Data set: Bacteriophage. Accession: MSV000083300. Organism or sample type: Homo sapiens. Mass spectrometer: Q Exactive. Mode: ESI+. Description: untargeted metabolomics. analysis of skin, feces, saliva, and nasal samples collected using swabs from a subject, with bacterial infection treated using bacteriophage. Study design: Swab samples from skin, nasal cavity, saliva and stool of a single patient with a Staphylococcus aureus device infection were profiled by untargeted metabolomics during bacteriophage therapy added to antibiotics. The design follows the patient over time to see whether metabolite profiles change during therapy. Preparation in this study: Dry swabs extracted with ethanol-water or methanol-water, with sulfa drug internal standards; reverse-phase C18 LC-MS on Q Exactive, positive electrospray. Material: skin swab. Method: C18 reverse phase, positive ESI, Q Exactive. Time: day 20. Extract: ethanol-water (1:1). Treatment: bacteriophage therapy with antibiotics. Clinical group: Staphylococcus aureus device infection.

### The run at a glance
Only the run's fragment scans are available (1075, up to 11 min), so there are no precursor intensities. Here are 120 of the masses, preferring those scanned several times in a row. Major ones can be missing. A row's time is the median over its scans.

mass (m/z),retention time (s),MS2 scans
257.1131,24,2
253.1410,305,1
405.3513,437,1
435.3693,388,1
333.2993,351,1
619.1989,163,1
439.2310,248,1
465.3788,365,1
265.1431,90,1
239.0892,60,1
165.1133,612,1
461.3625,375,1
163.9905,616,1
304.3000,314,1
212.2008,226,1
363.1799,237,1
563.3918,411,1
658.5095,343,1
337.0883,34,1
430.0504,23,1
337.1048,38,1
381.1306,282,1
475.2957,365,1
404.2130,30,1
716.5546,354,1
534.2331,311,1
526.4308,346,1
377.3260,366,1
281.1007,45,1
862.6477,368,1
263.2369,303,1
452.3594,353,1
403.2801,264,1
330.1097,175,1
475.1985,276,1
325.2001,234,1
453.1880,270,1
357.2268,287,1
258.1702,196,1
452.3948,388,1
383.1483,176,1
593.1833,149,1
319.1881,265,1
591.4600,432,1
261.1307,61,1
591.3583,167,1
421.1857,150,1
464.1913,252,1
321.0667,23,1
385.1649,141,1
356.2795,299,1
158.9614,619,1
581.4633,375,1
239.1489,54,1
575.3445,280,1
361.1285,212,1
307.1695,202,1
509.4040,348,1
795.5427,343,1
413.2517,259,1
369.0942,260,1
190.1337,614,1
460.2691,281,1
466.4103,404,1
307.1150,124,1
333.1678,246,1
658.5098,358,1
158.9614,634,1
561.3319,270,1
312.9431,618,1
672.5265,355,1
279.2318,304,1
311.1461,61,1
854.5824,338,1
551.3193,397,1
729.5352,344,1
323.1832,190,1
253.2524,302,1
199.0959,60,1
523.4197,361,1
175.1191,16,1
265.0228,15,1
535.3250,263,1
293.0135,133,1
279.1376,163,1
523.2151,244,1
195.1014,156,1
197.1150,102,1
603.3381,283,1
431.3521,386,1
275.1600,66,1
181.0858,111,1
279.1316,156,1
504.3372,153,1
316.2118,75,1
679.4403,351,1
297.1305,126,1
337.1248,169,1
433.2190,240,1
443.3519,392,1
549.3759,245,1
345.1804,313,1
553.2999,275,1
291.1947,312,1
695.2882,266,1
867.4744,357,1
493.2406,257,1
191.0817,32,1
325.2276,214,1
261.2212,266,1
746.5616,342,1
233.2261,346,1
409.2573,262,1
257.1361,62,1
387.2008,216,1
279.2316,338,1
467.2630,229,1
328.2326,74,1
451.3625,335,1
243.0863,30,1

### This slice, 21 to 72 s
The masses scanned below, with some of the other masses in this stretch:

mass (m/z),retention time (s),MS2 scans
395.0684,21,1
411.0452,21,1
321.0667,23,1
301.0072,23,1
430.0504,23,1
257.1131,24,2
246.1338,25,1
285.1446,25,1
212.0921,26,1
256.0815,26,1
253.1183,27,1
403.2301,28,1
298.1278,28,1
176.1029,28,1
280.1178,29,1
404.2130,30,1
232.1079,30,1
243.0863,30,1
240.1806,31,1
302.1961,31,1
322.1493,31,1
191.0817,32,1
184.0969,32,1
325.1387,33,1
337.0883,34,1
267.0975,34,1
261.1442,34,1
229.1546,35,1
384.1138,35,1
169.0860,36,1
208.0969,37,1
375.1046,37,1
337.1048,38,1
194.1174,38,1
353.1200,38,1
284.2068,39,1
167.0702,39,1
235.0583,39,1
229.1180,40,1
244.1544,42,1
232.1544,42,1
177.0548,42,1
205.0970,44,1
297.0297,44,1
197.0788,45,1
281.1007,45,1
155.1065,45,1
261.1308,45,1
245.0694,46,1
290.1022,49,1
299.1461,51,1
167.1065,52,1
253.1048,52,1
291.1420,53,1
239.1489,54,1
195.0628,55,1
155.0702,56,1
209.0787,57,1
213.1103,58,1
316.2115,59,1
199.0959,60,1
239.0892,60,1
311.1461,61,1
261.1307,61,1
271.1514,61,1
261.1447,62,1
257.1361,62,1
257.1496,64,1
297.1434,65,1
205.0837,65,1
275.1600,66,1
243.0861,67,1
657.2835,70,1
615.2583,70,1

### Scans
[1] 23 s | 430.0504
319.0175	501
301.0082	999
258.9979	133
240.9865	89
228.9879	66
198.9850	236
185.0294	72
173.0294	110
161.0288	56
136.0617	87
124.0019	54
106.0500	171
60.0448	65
Neutral losses: C5H7NO3 to 301.0082. By mass alone: 136.0617 C5H6N5+, 106.0500 C3H8NO3+, 60.0448 C2H6NO+. No formula scored well. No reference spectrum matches.

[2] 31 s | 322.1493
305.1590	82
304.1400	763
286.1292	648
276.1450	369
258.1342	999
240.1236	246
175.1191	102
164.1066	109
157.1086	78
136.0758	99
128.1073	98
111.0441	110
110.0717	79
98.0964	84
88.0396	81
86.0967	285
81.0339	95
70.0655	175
C13H24NO8+; most likely C13H23NO8 as [M+H]+. No structure assigned. (p = 0.96). Class: Carboxylic acids and derivatives.
Peak assignments:
70.0655 = C4H8N+
81.0339 = C5H5O+
86.0967 = C5H12N+
88.0396 = C3H6NO2+
98.0964 = C6H12N+
111.0441 = C6H7O2+
128.1073 = C7H14NO+
136.0758 = C8H10NO+
164.1066 = C10H14NO+
240.1236 = C12H18NO4+
258.1342 = C12H20NO5+ (CH2O2 + H2O lost)
276.1450 = C12H22NO6+ (CH2O2 lost)
286.1292 = C13H20NO6+ (2 H2O lost)
304.1400 = C13H22NO7+ (H2O lost)

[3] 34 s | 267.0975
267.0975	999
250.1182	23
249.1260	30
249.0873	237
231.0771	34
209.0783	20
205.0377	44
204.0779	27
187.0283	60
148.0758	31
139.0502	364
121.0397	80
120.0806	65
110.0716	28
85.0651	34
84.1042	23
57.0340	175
Ion formula C12H15N2O5+; adduct and structure open. (p = 0.97).
Peak assignments:
57.0340 = C3H5O+
85.0651 = C5H9O+
120.0806 = C8H10N+
121.0397 = C6H5N2O+
139.0502 = C6H7N2O2+
148.0758 = C9H10NO+
205.0377 = C10H7NO4+•
231.0771 = C12H11N2O3+ (2 H2O lost)
249.0873 = C12H13N2O4+ (H2O lost)
267.0975 = C12H15N2O5+ precursor

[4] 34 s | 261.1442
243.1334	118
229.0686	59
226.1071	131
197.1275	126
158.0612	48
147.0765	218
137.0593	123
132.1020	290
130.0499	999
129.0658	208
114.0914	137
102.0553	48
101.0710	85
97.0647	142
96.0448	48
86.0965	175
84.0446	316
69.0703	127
C11H21N2O5+; most likely C11H20N2O5 as [M+H]+. No structure assigned. (p = 0.99). Class: Carboxylic acids and derivatives.
Peak assignments:
69.0703 = C5H9+
84.0446 = C4H6NO+
86.0965 = C5H12N+
96.0448 = C5H6NO+
97.0647 = C6H9O+
101.0710 = C4H9N2O+
102.0553 = C4H8NO2+
114.0914 = C6H12NO+
129.0658 = C5H9N2O2+
130.0499 = C5H8NO3+
132.1020 = C6H14NO2+
137.0593 = C8H9O2+
147.0765 = C5H11N2O3+
197.1275 = C10H17N2O2+ (CH2O2 + H2O lost)
226.1071 = C11H16NO4+ (H2O + NH3 lost)
243.1334 = C11H19N2O4+ (H2O lost)

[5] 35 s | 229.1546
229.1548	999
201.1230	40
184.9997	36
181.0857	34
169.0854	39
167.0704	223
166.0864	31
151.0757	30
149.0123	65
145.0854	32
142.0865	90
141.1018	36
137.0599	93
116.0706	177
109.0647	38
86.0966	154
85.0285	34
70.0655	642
C11H21N2O3+; most likely C11H20N2O3 as [M+H]+. No structure assigned. (p = 0.92). Class: Carboxylic acids and derivatives.
Ranked candidates for C11H20N2O3 [M+H]+:
Pro-ile, CCC(C)C(NC(=O)C1CCCN1)C(=O)O, p=0.05
Leucylproline, CC(C)CC(N)C(=O)N1CCCC1C(=O)O, p=0.04
H-Ile-Pro-OH, CCC(C)C(N)C(=O)N1CCCC1C(=O)O, p=0.03
none of these, p=0.88
Peak assignments:
70.0655 = C4H8N+
85.0285 = C4H5O2+
86.0966 = C5H12N+
109.0647 = C7H9O+
116.0706 = C5H10NO2+
137.0599 = C8H9O2+
141.1018 = C7H13N2O+ (C4H8O2 lost)
142.0865 = C7H12NO2+ (C4H9NO lost)
145.0854 = C7H13O3+ (C4H8N2 lost)
151.0757 = C9H11O2+
166.0864 = C9H12NO2+
169.0854 = C9H13O3+ (C2H8N2 lost)
201.1230 = C9H17N2O3+ (C2H4 lost)
229.1548 = C11H21N2O3+ precursor

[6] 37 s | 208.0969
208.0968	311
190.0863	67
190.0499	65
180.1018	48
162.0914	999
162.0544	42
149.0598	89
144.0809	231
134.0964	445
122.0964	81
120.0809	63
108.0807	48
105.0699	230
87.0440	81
C11H14NO3+; most likely C11H13NO3 as [M+H]+. No structure assigned. (p = 0.95). Class: Carboxylic acids and derivatives.
Peak assignments:
87.0440 = C4H7O2+
105.0699 = C8H9+
108.0807 = C7H10N+
120.0809 = C8H10N+ (C3H4O3 lost)
122.0964 = C8H12N+ (C3H2O3 lost)
134.0964 = C9H12N+ (C2H2O3 lost)
144.0809 = C10H10N+ (CH2O2 + H2O lost)
149.0598 = C9H9O2+ (C2H5NO lost)
162.0544 = C9H8NO2+ (C2H6O lost)
162.0914 = C10H12NO+ (CH2O2 lost)
180.1018 = C10H14NO2+ (CO lost)
190.0863 = C11H12NO2+ (H2O lost)
208.0968 = C11H14NO3+ precursor

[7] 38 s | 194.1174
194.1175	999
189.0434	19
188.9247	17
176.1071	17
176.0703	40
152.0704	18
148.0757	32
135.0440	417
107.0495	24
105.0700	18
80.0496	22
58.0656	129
Tentatively (4-carboxyphenyl)methyl-trimethylazanium, C[N+](C)(C)Cc1ccc(C(=O)O)cc1 or a related isomer (C11H16NO2, [M]+). (p = 0.51).
Ranked candidates for C11H16NO2 [M]+:
(4-carboxyphenyl)methyl-trimethylazanium, C[N+](C)(C)Cc1ccc(C(=O)O)cc1, p=0.49
(3-carboxyphenyl)methyl-trimethylazanium, C[N+](C)(C)Cc1cccc(C(=O)O)c1, p=0.06
none of these, p=0.45
Peak assignments:
58.0656 = C3H8N+
80.0496 = C5H6N+
105.0700 = C8H9+ (C3H7NO2 lost)
107.0495 = C7H7O+ (C4H9NO lost)
135.0440 = C8H7O2+ (C3H9N lost)
148.0757 = C9H10NO+ (C2H6O lost)
152.0704 = C8H10NO2+ (C3H6 lost)
176.1071 = C11H14NO+ (H2O lost)
194.1175 = C11H16NO2+ precursor

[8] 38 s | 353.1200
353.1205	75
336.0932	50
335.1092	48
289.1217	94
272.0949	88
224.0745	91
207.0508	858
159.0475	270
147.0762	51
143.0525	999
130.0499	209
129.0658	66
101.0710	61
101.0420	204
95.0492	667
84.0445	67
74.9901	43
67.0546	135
C13H25N2O5S2+; most likely C13H24N2O5S2 as [M+H]+. No structure assigned. (p = 0.73). Class: Carboxylic acids and derivatives.
Peak assignments:
67.0546 = C5H7+
74.9901 = C2H3OS+
84.0445 = C4H6NO+
95.0492 = C6H7O+
101.0420 = C5H9S+
101.0710 = C4H9N2O+
129.0658 = C5H9N2O2+
130.0499 = C5H8NO3+
143.0525 = C7H11OS+
147.0762 = C5H11N2O3+
159.0475 = C7H11O2S+
207.0508 = C8H15O2S2+
224.0745 = C11H14NO2S+
272.0949 = C12H18NO4S+
289.1217 = C12H21N2O4S+ (CH4OS lost)
335.1092 = C13H23N2O4S2+ (H2O lost)
336.0932 = C13H22NO5S2+ (NH3 lost)
353.1205 = C13H25N2O5S2+ precursor

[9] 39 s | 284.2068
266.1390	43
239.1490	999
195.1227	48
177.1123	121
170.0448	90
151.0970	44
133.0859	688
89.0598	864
[M+NH4]+ of C12H26O6; best candidate, uncertain: 3,6,9,12,15-Pentaoxaheptadecan-1-ol, CCOCCOCCOCCOCCOCCO. (p = 0.54). Class: Organooxygen compounds.
Ranked candidates for C12H26O6 [M+NH4]+:
3,6,9,12,15-Pentaoxaheptadecan-1-ol, CCOCCOCCOCCOCCOCCO, p=0.54
none of these, p=0.46
Peak assignments:
89.0598 = C4H9O2+
133.0859 = C6H13O3+
151.0970 = C6H15O4+
195.1227 = C8H19O5+ (C4H11NO lost)
239.1490 = C10H23O6+ (C2H7N lost)

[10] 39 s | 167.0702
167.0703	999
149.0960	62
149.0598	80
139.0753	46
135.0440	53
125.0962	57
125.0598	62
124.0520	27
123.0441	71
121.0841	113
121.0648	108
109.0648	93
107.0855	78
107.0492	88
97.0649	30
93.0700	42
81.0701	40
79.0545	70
Neutral losses: H2O to 149.0598, C2H2O to 125.0598, CH2O2 to 121.0648, C2H4O2 to 107.0492. By mass alone: 125.0598 C7H9O2+, 123.0441 C7H7O2+, 121.0648 C8H9O+, 109.0648 C7H9O+, 107.0855 C8H11+, 107.0492 C7H7O+, 97.0649 C6H9O+, 93.0700 C7H9+, 81.0701 C6H9+, 79.0545 C6H7+. No formula scored well. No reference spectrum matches.

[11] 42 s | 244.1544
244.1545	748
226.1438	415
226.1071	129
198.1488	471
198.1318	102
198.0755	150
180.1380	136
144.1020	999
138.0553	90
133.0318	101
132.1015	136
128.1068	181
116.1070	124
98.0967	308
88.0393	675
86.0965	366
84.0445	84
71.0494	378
Ion formula C12H22NO4+; adduct and structure open. (p = 1.00). Class: Carboxylic acids and derivatives.
Peak assignments:
71.0494 = C4H7O+
84.0445 = C4H6NO+
86.0965 = C5H12N+
88.0393 = C3H6NO2+
98.0967 = C6H12N+
116.1070 = C6H14NO+
128.1068 = C7H14NO+
132.1015 = C6H14NO2+
144.1020 = C7H14NO2+
180.1380 = C11H18NO+ (CH2O2 + H2O lost)
198.1488 = C11H20NO2+ (CH2O2 lost)
226.1438 = C12H20NO3+ (H2O lost)
244.1545 = C12H22NO4+ precursor

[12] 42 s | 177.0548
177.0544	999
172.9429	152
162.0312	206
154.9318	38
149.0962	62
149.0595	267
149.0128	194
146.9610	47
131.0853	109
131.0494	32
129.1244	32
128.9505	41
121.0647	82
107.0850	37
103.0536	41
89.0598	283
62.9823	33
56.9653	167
Ion formula C10H9O3+; adduct and structure open.

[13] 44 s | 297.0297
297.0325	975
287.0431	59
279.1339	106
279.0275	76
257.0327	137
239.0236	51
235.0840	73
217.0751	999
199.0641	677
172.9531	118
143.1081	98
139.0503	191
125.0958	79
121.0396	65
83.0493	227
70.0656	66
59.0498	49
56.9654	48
By mass alone: 139.0503 C6H7N2O2+, 83.0493 C5H7O+, 70.0656 C4H8N+. No formula scored well. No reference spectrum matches.

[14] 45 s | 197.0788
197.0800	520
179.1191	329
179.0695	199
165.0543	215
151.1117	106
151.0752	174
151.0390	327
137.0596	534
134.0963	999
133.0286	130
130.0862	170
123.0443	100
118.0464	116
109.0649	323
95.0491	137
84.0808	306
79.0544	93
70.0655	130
Neutral losses: H2O to 179.0695. By mass alone: 130.0862 C6H12NO2+, 123.0443 C7H7O2+, 95.0491 C6H7O+. No formula scored well. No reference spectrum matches.

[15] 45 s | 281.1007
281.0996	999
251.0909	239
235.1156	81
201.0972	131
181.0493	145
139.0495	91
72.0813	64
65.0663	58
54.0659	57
Tentative composition C12H18NaO6+. This scan alone may not settle the call.

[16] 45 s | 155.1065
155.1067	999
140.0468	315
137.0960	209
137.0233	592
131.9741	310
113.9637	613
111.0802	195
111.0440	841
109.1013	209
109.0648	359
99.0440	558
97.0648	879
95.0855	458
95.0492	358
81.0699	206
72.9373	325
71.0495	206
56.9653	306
C9H15O2+; most likely C9H14O2 as [M+H]+. No structure assigned. (p = 0.84).
Peak assignments:
71.0495 = C4H7O+ (C5H8O lost)
81.0699 = C6H9+ (C3H6O2 lost)
95.0492 = C6H7O+ (C3H8O lost)
95.0855 = C7H11+ (C2H4O2 lost)
97.0648 = C6H9O+ (C3H6O lost)
99.0440 = C5H7O2+ (C4H8 lost)
109.0648 = C7H9O+ (C2H6O lost)
109.1013 = C8H13+ (CH2O2 lost)
111.0440 = C6H7O2+ (C3H8 lost)
111.0802 = C7H11O+ (C2H4O lost)
137.0960 = C9H13O+ (H2O lost)
155.1067 = C9H15O2+ precursor

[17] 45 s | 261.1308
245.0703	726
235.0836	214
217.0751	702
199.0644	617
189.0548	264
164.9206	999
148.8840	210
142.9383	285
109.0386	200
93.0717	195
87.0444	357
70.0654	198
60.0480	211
By mass alone: 70.0654 C4H8N+. No formula scored well. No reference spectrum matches.

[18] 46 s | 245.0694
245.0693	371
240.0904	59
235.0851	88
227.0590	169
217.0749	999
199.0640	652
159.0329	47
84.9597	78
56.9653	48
Likely metal adduct ion. (p = 0.85)

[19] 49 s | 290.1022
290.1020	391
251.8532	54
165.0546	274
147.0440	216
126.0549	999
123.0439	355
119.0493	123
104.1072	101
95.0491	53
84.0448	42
C15H16NO5+; most likely C15H15NO5 as [M+H]+. No structure assigned. (p = 0.88).
Peak assignments:
84.0448 = C4H6NO+
95.0491 = C6H7O+
119.0493 = C8H7O+
123.0439 = C7H7O2+
126.0549 = C6H8NO2+
147.0440 = C9H7O2+
165.0546 = C9H9O3+
290.1020 = C15H16NO5+ precursor

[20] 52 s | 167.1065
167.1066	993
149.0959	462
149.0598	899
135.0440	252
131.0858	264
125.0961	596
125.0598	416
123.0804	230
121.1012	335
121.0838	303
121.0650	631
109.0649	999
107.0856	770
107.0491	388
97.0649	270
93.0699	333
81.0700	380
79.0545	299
C10H15O2+; most likely C10H14O2 as [M+H]+. No structure assigned. (p = 0.84).
Peak assignments:
79.0545 = C6H7+ (C4H8O2 lost)
81.0700 = C6H9+ (C4H6O2 lost)
93.0699 = C7H9+ (C3H6O2 lost)
97.0649 = C6H9O+ (C4H6O lost)
107.0491 = C7H7O+ (C3H8O lost)
107.0856 = C8H11+ (C2H4O2 lost)
109.0649 = C7H9O+ (C3H6O lost)
121.0650 = C8H9O+ (C2H6O lost)
121.1012 = C9H13+ (CH2O2 lost)
123.0804 = C8H11O+ (C2H4O lost)
125.0598 = C7H9O2+ (C3H6 lost)
125.0961 = C8H13O+ (C2H2O lost)
131.0858 = C10H11+ (2 H2O lost)
149.0959 = C10H13O+ (H2O lost)
167.1066 = C10H15O2+ precursor

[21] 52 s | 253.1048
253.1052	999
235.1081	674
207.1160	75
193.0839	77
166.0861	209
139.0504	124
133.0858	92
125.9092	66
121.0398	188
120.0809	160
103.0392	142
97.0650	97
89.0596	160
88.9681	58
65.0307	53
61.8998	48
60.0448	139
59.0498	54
Neutral losses: C2H4O2 to 193.0839. By mass alone: 133.0858 C6H13O3+, 120.0809 C8H10N+, 103.0392 C4H7O3+, 97.0650 C6H9O+, 89.0596 C4H9O2+, 60.0448 C2H6NO+. No formula scored well. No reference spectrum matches.

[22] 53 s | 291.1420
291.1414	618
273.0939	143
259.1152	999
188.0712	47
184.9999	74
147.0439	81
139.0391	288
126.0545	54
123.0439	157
Neutral losses: CH4O to 259.1152. By mass alone: 123.0439 C7H7O2+. No formula scored well. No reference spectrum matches.

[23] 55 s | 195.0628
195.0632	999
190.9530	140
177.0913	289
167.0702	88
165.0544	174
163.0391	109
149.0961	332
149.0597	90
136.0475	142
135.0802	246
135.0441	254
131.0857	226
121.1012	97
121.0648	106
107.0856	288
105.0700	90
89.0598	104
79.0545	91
By mass alone: 89.0598 C4H9O2+, 79.0545 C6H7+. No formula scored well. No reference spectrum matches.

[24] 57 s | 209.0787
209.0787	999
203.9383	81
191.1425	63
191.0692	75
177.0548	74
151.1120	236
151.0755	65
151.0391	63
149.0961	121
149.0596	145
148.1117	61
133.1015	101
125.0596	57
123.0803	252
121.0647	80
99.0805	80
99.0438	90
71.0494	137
Tentative composition C9H14NaO4+. (p = 0.56).
Peak assignments:
71.0494 = C4H7O+
99.0438 = C5H7O2+
99.0805 = C6H11O+
121.0647 = C8H9O+
123.0803 = C8H11O+ (CH3NaO3 lost)
125.0596 = C7H9O2+ (C2H5NaO2 lost)
149.0596 = C9H9O2+
151.0755 = C9H11O2+
209.0787 = C9H14NaO4+ precursor

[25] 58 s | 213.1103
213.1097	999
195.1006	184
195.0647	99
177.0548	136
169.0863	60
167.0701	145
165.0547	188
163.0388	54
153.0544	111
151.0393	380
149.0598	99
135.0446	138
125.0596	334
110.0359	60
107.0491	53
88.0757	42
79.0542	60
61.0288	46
Tentative composition C9H18NaO4+. This spectrum alone may not be enough to confirm it.

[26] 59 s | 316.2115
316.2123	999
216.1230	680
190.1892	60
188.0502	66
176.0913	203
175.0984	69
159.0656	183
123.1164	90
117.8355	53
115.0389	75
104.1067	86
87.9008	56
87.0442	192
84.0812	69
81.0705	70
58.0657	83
[M+H]+ of C16H29NO5; best candidate, uncertain: COC(=O)CCC(=O)OCCN1C(C)(C)CC(O)CC1(C)C. This scan alone may not settle the call. (p = 0.53).
Ranked candidates for C16H29NO5 [M+H]+:
COC(=O)CCC(=O)OCCN1C(C)(C)CC(O)CC1(C)C, p=0.53
C=C(CC(=O)OC)OOCCN1C(C)(C)CC(O)CC1(C)C, p=0.05
COC(=O)CCC(=O)OCCN1C(C)(C)CCC(O)C1(C)C, p=0.03
none of these, p=0.39
Peak assignments:
58.0657 = C3H8N+
81.0705 = C6H9+
84.0812 = C5H10N+
87.0442 = C4H7O2+
104.1067 = C5H14NO+
115.0389 = C5H7O3+
123.1164 = C9H15+
159.0656 = C7H11O4+
176.0913 = C7H14NO4+
216.1230 = C10H18NO4+
316.2123 = C16H30NO5+ precursor

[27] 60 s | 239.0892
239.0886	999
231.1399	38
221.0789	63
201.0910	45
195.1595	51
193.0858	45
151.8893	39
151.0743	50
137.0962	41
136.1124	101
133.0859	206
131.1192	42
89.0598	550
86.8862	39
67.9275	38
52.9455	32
C10H16NaO5+; most likely C10H16O5 as [M+Na]+. No structure assigned. This scan alone may not settle the call. (p = 0.87).
Peak assignments:
89.0598 = C4H9O2+
133.0859 = C6H13O3+
137.0962 = C9H13O+
221.0789 = C10H14NaO4+ (H2O lost)
239.0886 = C10H16NaO5+ precursor

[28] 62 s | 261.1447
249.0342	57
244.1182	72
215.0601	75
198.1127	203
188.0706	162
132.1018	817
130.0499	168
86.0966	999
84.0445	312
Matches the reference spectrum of gamma-Glutamylleucine. Formula C11H20N2O5, ion [M+H]+, structure CC(C)CC(NC(=O)CCC(N)C(=O)O)C(=O)O. No standard was run, so an isomer is possible. Class: Organic acids and derivatives > Carboxylic acids and derivatives.
Peak assignments:
84.0445 = C4H6NO+
86.0966 = C5H12N+
130.0499 = C5H8NO3+
132.1018 = C6H14NO2+
198.1127 = C10H16NO3+ (CH5NO2 lost)
244.1182 = C11H18NO5+ (NH3 lost)

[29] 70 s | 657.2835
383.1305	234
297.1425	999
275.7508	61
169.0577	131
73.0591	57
Ranked ion formulas (unconfirmed): C34H45N2O9S+ 0.11. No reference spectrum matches.

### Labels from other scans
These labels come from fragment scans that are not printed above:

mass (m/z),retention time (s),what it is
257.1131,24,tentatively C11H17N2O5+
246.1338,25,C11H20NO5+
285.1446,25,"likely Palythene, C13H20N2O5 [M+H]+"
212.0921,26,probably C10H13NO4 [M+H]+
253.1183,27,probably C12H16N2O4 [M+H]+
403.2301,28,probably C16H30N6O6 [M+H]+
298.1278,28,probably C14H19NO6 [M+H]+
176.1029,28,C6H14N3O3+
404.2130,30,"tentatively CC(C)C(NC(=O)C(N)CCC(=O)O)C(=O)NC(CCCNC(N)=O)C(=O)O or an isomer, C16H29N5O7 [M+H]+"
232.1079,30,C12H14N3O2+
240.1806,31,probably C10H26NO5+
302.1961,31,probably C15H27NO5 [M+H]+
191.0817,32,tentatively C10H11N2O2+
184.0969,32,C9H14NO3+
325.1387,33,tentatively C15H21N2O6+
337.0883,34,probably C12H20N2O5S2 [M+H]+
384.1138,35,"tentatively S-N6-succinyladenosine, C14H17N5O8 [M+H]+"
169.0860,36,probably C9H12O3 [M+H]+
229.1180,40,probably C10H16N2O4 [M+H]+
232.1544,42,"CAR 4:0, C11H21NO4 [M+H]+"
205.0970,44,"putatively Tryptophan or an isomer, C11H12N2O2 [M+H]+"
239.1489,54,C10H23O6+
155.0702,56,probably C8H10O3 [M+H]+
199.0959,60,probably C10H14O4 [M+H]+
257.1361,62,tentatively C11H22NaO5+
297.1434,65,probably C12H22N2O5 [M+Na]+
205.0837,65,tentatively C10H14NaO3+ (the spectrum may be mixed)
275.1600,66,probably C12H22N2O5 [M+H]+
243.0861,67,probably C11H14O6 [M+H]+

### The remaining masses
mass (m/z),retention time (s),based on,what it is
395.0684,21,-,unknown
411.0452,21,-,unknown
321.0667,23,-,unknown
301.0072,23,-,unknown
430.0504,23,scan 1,unknown
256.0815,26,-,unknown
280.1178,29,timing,probably [M+H-H2O]+ of the molecule that gives 298.1278 (C14H19NO6)
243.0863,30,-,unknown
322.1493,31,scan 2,probably C13H23NO8 [M+H]+
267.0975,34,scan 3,C12H15N2O5+
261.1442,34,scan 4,probably C11H20N2O5 [M+H]+
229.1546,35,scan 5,probably C11H20N2O3 [M+H]+
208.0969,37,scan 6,probably C11H13NO3 [M+H]+
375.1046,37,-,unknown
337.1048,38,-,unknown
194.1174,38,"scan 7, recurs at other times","tentatively (4-carboxyphenyl)methyl-trimethylazanium or an isomer, C11H16NO2 [M]+, usually a lab contaminant (perhaps background, or a peak's tail)"
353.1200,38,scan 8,probably C13H24N2O5S2 [M+H]+
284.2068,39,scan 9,"tentatively 3,6,9,12,15-Pentaoxaheptadecan-1-ol, C12H26O6 [M+NH4]+, usually a lab contaminant"
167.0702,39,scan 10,unknown
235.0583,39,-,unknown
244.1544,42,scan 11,C12H22NO4+
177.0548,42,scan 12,probably C10H9O3+
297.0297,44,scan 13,unknown
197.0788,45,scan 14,unknown
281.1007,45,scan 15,tentatively C12H18NaO6+
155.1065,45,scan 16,probably C9H14O2 [M+H]+
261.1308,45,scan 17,unknown
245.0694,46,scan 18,probably a metal adduct ion
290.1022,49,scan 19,probably C15H15NO5 [M+H]+
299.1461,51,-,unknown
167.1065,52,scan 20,probably C10H14O2 [M+H]+
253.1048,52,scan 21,unknown
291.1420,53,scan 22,unknown
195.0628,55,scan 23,unknown
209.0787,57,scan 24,tentatively C9H14NaO4+
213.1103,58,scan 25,tentatively C9H18NaO4+
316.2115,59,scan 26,"tentatively COC(=O)CCC(=O)OCCN1C(C)(C)CC(O)CC1(C)C, C16H29NO5 [M+H]+, usually a lab contaminant"
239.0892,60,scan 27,probably C10H16O5 [M+Na]+
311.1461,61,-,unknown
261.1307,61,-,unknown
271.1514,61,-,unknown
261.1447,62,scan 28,"putatively gamma-Glutamylleucine or an isomer, C11H20N2O5 [M+H]+"
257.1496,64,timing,probably [M+H-H2O]+ of the molecule that gives 275.1600 (C12H22N2O5)
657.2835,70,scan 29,unknown
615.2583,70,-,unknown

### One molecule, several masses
- At 28 s, 2 masses probably come from one molecule, C14H19NO6: 298.1278 [M+H]+ and 280.1178 [M+H-H2O]+.
- At 66 s, 2 masses probably come from one molecule, C12H22N2O5: 275.1600 [M+H]+ and 257.1496 [M+H-H2O]+.